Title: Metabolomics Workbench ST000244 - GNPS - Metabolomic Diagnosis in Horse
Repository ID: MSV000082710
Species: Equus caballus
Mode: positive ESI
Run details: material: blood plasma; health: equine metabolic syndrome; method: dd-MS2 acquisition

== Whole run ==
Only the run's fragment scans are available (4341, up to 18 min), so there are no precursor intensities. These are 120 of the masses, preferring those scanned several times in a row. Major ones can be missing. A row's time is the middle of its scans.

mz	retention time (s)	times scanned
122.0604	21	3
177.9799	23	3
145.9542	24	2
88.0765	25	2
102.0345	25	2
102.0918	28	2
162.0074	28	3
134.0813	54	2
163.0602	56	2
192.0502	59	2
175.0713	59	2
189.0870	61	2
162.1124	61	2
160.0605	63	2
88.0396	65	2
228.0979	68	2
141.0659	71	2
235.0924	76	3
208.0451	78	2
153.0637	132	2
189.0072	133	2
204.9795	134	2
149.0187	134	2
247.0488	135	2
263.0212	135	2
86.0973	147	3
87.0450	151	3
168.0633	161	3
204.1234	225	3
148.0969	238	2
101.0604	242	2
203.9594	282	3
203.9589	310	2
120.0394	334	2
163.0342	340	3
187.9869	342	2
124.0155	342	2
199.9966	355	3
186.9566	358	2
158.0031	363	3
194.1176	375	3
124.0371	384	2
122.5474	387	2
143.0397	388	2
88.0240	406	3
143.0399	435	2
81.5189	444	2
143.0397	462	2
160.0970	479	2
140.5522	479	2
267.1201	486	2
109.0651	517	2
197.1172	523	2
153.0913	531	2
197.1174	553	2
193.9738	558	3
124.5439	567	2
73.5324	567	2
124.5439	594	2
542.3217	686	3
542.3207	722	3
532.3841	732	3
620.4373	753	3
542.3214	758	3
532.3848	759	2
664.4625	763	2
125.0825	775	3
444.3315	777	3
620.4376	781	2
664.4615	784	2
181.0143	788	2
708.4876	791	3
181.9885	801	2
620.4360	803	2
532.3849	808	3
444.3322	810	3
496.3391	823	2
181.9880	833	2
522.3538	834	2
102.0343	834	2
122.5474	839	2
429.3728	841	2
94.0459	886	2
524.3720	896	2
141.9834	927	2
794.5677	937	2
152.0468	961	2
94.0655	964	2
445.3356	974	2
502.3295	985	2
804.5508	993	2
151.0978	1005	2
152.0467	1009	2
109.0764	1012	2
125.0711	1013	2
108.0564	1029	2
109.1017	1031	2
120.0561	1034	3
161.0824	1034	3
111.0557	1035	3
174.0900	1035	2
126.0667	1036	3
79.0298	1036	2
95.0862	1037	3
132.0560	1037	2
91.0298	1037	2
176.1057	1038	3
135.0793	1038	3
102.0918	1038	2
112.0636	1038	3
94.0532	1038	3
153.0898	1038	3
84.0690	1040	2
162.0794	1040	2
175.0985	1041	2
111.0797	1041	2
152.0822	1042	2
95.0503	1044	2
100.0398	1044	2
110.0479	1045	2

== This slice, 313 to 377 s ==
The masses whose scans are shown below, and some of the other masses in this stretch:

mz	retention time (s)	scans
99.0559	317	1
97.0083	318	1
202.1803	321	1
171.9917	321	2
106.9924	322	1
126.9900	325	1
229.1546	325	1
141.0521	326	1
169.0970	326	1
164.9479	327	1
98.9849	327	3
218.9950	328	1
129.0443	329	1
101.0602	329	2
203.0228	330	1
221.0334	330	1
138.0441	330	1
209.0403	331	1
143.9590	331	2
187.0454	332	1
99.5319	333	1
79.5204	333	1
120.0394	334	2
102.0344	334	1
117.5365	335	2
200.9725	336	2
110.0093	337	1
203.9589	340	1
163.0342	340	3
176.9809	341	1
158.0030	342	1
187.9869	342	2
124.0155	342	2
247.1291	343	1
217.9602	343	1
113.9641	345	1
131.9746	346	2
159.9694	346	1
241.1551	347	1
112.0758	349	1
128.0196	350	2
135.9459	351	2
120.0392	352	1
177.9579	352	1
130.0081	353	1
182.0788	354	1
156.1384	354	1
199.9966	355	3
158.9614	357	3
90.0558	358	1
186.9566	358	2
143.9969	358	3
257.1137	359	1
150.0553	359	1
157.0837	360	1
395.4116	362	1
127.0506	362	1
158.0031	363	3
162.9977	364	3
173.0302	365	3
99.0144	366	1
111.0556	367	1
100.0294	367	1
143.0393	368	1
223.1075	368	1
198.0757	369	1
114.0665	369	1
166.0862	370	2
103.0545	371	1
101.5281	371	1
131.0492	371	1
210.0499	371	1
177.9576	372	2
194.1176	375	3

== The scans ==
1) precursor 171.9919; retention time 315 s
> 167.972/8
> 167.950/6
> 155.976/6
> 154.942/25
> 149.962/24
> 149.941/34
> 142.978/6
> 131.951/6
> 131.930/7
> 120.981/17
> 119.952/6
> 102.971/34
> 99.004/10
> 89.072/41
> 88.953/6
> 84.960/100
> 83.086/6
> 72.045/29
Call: Reads as inorganic or metal-containing ion.

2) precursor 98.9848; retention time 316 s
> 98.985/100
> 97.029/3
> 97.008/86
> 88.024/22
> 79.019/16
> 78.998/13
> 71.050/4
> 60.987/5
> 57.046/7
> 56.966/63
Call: No formula scored well. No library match.

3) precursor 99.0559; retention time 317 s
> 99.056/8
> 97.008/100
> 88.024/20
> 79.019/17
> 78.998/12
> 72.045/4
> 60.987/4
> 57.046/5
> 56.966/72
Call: Best ion formula, uncertain: C4H7N2O+. The call may need more than this one scan. Some main peaks are unassigned, so the spectrum may be mixed.

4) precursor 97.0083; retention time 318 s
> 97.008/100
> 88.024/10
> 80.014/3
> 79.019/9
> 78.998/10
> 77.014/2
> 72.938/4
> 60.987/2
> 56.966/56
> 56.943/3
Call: Neutral losses: H2O to 78.998. No formula scored well. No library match.

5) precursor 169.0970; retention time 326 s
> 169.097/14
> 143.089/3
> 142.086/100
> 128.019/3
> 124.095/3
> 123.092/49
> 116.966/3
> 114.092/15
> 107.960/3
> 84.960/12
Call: Likely formula C8H12N2O2 ([M+H]+, ion C8H13N2O2+). Class: Carboxylic acids and derivatives.
Annotated peaks:
  169.097 C8H13N2O2+ precursor
  142.086 C7H12NO2+
  123.092 C7H11N2+
  114.092 C6H12NO+
Chance of each structure for C8H12N2O2 [M+H]+:
  1-(cyanomethyl)piperidine-2-carboxylic acid, N#CCN1CCCCC1C(=O)O, p=0.16
  1-(1-cyanoethyl)pyrrolidine-2-carboxylic acid, CC(C#N)N1CCCC1C(=O)O, p=0.05
  other, p=0.79

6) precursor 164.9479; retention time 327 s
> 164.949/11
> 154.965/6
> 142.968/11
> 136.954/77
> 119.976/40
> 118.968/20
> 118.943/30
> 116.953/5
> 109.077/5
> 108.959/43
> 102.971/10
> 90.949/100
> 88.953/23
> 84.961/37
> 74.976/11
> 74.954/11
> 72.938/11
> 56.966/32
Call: Reads as inorganic or metal-containing ion.

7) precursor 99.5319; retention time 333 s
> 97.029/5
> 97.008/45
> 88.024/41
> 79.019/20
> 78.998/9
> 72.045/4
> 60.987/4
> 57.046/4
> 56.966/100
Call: No formula scored well. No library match.

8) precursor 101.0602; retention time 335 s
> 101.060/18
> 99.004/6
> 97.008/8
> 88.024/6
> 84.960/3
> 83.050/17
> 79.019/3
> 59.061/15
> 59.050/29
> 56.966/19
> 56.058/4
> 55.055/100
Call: Tentatively 5-valerolactone, O=C1CCCCO1 or a related isomer (C5H8O2, [M+H]+). Class: Lactones.
Annotated peaks:
  101.060 C5H9O2+ precursor
  83.050 C5H7O+
  59.050 C3H7O+
  55.055 C4H7+
Chance of each structure for C5H8O2 [M+H]+:
  5-valerolactone, O=C1CCCCO1, p=0.32
  Gamma-Valerolactone, CC1CCC(=O)O1, p=0.05
  other, p=0.63

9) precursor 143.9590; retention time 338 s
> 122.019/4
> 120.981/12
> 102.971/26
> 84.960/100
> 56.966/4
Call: Reads as inorganic or metal-containing ion.

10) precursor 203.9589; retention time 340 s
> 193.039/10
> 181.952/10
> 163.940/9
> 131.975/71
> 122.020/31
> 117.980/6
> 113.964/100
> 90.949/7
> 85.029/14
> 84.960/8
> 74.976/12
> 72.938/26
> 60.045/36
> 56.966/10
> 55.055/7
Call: Reads as inorganic or metal-containing ion.

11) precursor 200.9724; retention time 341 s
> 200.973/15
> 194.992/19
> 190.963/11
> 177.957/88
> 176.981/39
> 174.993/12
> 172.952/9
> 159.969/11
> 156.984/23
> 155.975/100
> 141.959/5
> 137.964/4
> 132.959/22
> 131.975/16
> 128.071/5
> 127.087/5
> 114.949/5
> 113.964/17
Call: Reads as inorganic or metal-containing ion.

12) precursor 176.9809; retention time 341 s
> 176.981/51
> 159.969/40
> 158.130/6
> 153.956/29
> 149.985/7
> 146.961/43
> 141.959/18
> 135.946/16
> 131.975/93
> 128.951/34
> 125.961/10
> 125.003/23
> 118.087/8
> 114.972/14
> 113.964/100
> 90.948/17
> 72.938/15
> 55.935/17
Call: Reads as inorganic or metal-containing ion.

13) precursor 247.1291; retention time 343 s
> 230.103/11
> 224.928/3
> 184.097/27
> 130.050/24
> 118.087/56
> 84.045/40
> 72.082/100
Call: [M+H]+ of C10H18N2O5, probably gamma-glutamylvaline, CC(C)C(NC(=O)CCC(N)C(=O)O)C(=O)O. Class: Carboxylic acids and derivatives.
Annotated peaks:
  230.103 C10H16NO5+
  184.097 C9H14NO3+
  130.050 C5H8NO3+ (*C(=O)CCC(N)C(=O)O)
  118.087 C5H12NO2+ (*NC(C(=O)O)C(C)C)
  84.045 C4H6NO+
  72.082 C4H10N+ valine immonium
Chance of each structure for C10H18N2O5 [M+H]+:
  gamma-glutamylvaline, CC(C)C(NC(=O)CCC(N)C(=O)O)C(=O)O, p=0.71
  2-amino-5-[[(1S)-1-carboxybutyl]amino]-5-oxopentanoic acid, CCCC(NC(=O)CCC(N)C(=O)O)C(=O)O, p=0.04
  other, p=0.25

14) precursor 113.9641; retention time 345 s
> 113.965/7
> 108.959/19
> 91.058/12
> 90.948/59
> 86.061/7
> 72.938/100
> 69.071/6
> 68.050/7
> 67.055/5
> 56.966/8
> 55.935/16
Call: Probably not a sample metabolite as such: iron adduct ion, FeC2H4NO+.

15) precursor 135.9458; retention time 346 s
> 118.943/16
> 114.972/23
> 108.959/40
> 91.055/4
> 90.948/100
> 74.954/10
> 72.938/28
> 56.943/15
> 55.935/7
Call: Reads as inorganic or metal-containing ion.

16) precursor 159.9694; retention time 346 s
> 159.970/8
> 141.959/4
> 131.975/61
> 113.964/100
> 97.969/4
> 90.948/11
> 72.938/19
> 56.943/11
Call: Reads as inorganic or metal-containing ion.

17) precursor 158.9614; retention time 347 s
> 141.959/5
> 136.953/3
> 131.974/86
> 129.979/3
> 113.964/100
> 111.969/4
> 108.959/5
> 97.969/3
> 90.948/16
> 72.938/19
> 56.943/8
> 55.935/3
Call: Reads as salt cluster ion.

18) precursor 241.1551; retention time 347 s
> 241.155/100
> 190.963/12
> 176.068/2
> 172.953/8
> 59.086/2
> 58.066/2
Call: By mass alone: 59.086 C4H11+, 58.066 C3H8N+. No formula scored well. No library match.

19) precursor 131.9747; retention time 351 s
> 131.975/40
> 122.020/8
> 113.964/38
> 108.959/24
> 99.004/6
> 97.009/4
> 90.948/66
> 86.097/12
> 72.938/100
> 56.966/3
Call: Probably not a sample metabolite as such: iron adduct ion, FeC2H6NO2+.

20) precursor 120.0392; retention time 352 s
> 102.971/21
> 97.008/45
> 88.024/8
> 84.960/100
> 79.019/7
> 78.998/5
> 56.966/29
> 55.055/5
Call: No formula scored well. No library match.

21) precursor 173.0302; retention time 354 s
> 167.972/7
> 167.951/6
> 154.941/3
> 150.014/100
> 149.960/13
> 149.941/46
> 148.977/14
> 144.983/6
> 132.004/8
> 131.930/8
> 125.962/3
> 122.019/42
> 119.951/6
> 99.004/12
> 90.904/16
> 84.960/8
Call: Reads as inorganic or metal-containing ion. A better scan would help confirm this.

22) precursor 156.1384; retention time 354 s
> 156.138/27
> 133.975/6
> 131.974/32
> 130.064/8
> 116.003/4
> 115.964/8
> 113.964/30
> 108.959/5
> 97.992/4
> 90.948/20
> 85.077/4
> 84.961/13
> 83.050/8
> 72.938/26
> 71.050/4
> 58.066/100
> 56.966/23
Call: Likely formula C9H17NO ([M+H]+, ion C9H18NO+).

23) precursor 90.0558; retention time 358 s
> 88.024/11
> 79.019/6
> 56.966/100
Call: Best ion formula, uncertain: C3H8NO2+. Some main peaks are unassigned, so the spectrum may be mixed.

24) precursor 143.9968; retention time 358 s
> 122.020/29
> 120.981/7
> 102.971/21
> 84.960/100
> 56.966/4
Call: Reads as inorganic or metal-containing ion.

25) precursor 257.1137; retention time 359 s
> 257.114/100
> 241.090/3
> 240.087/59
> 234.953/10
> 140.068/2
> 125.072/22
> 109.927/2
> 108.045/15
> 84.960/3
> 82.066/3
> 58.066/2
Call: Tentatively 1-(beta-Ribofuranosyl)-1,4-dihydronicotinamide, NC(=O)C1=CN(C2OC(CO)C(O)C2O)C=CC1 (C11H16N2O5, [M+H]+).
Annotated peaks:
  257.114 C11H17N2O5+ precursor
  240.087 C11H14NO5+
  125.072 C6H9N2O+
  108.045 C6H6NO+
  82.066 C5H8N+
Chance of each structure for C11H16N2O5 [M+H]+:
  1-(beta-Ribofuranosyl)-1,4-dihydronicotinamide, NC(=O)C1=CN(C2OC(CO)C(O)C2O)C=CC1, p=0.56
  NC(=O)C1=CN(C2(O)COC(CO)C2O)C=CC1, p=0.03
  other, p=0.41

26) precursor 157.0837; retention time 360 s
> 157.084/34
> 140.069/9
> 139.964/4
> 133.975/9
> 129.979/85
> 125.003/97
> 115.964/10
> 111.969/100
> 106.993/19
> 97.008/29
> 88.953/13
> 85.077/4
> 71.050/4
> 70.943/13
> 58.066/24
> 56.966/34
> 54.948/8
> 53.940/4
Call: Best ion formula, uncertain: C6H14NaO3+. The call may need more than this one scan. Some main peaks are unassigned, so the spectrum may be mixed.

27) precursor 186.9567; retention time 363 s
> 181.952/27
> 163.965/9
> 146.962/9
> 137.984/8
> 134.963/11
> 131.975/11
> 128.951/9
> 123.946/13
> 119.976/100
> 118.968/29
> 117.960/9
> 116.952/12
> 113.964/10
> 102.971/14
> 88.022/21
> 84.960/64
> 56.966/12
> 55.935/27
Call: Reads as inorganic or metal-containing ion.

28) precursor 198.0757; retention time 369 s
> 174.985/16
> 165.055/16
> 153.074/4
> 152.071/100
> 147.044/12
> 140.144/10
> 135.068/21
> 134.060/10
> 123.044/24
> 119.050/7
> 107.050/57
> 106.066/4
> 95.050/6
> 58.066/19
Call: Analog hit: 3-Hydroxyphenylalanine | NC(Cc1cccc(O)c1)C(=O)O | [M+H]+ | delta +15.9949 | +O. So [M+H]+ of C9H11NO4. The formula is firmer than the structure.
Annotated peaks:
  152.071 C8H10NO2+
  134.060 C8H8NO+
  123.044 C7H7O2+
  119.050 C8H7O+
  107.050 C7H7O+
  95.050 C6H7O+

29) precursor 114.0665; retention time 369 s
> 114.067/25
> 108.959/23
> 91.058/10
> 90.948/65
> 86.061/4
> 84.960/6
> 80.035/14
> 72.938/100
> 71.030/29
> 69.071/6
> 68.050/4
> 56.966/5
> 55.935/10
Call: Best ion formula, uncertain: C4H8N3O+. The call may need more than this one scan. Some main peaks are unassigned, so the spectrum may be mixed.

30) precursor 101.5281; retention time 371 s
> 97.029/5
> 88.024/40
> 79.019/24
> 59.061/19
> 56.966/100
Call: No formula scored well. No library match.

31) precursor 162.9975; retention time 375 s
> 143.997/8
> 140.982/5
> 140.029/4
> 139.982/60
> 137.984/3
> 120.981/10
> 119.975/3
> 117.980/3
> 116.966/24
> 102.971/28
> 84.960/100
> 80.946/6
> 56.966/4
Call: Reads as inorganic or metal-containing ion. A better scan would help confirm this.

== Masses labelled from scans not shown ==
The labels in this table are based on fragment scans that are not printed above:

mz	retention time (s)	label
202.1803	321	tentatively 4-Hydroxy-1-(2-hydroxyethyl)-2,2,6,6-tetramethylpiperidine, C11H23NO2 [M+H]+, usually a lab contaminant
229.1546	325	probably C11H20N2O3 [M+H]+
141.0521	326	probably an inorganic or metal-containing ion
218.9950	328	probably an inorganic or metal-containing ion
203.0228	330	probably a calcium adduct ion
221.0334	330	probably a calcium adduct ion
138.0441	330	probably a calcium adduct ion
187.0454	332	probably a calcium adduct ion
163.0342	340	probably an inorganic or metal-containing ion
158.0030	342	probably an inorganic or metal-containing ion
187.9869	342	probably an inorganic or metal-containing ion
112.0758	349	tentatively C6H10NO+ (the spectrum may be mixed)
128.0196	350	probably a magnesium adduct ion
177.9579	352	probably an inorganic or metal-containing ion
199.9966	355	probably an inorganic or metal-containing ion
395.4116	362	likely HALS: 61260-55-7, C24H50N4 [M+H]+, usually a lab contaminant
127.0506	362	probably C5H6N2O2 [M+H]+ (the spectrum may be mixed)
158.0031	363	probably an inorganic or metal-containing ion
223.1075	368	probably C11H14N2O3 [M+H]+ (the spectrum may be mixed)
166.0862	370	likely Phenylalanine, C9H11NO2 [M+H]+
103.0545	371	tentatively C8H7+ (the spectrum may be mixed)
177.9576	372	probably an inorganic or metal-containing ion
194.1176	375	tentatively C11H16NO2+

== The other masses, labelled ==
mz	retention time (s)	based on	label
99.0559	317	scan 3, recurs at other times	tentatively C4H7N2O+ (the spectrum may be mixed) (perhaps background, or a peak's tail)
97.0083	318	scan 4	unlabelled
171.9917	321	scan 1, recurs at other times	probably an inorganic or metal-containing ion (perhaps background, or a peak's tail)
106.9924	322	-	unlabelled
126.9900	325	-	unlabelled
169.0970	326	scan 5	probably C8H12N2O2 [M+H]+
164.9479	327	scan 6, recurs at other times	probably an inorganic or metal-containing ion (perhaps background, or a peak's tail)
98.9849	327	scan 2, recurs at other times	unlabelled (perhaps background, or a peak's tail)
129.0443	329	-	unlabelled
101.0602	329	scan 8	tentatively 5-valerolactone or an isomer, C5H8O2 [M+H]+
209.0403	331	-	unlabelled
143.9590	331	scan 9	probably an inorganic or metal-containing ion
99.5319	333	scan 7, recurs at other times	unlabelled (perhaps background, or a peak's tail)
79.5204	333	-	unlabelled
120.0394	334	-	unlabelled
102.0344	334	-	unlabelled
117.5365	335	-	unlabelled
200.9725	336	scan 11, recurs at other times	probably an inorganic or metal-containing ion (perhaps background, or a peak's tail)
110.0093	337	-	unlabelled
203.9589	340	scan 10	probably an inorganic or metal-containing ion
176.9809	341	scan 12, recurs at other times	probably an inorganic or metal-containing ion (perhaps background, or a peak's tail)
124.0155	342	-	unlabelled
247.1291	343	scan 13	likely gamma-glutamylvaline, C10H18N2O5 [M+H]+
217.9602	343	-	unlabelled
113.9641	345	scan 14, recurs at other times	probably an iron adduct ion (perhaps background, or a peak's tail)
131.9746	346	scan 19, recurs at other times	probably an iron adduct ion (perhaps background, or a peak's tail)
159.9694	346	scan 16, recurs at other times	probably an inorganic or metal-containing ion (perhaps background, or a peak's tail)
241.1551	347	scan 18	unlabelled
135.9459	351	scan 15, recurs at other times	probably an inorganic or metal-containing ion (perhaps background, or a peak's tail)
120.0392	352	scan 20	unlabelled
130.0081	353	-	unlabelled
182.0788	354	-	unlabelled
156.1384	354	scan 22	probably C9H17NO [M+H]+
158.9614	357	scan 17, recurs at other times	probably a salt cluster ion (perhaps background, or a peak's tail)
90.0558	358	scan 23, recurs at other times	tentatively C3H8NO2+ (the spectrum may be mixed) (perhaps background, or a peak's tail)
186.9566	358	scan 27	probably an inorganic or metal-containing ion
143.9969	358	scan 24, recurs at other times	probably an inorganic or metal-containing ion (perhaps background, or a peak's tail)
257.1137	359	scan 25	tentatively 1-(beta-Ribofuranosyl)-1,4-dihydronicotinamide, C11H16N2O5 [M+H]+
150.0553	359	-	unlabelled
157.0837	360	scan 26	tentatively C6H14NaO3+ (the spectrum may be mixed)
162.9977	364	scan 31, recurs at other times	probably an inorganic or metal-containing ion (perhaps background, or a peak's tail)
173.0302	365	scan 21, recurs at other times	probably an inorganic or metal-containing ion (perhaps background, or a peak's tail)
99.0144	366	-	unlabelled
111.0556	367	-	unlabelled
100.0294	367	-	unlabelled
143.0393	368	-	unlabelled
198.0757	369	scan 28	probably C9H11NO4 [M+H]+
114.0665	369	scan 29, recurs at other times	tentatively C4H8N3O+ (the spectrum may be mixed) (perhaps background, or a peak's tail)
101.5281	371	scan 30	unlabelled
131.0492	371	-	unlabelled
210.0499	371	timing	probably [M+2Na-H]+ of the molecule that gives 166.0862 (likely Phenylalanine)

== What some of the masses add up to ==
- At 370 s, 2 masses probably come from one molecule, likely Phenylalanine (C9H11NO2): 166.0862 [M+H]+ and 210.0499 [M+2Na-H]+.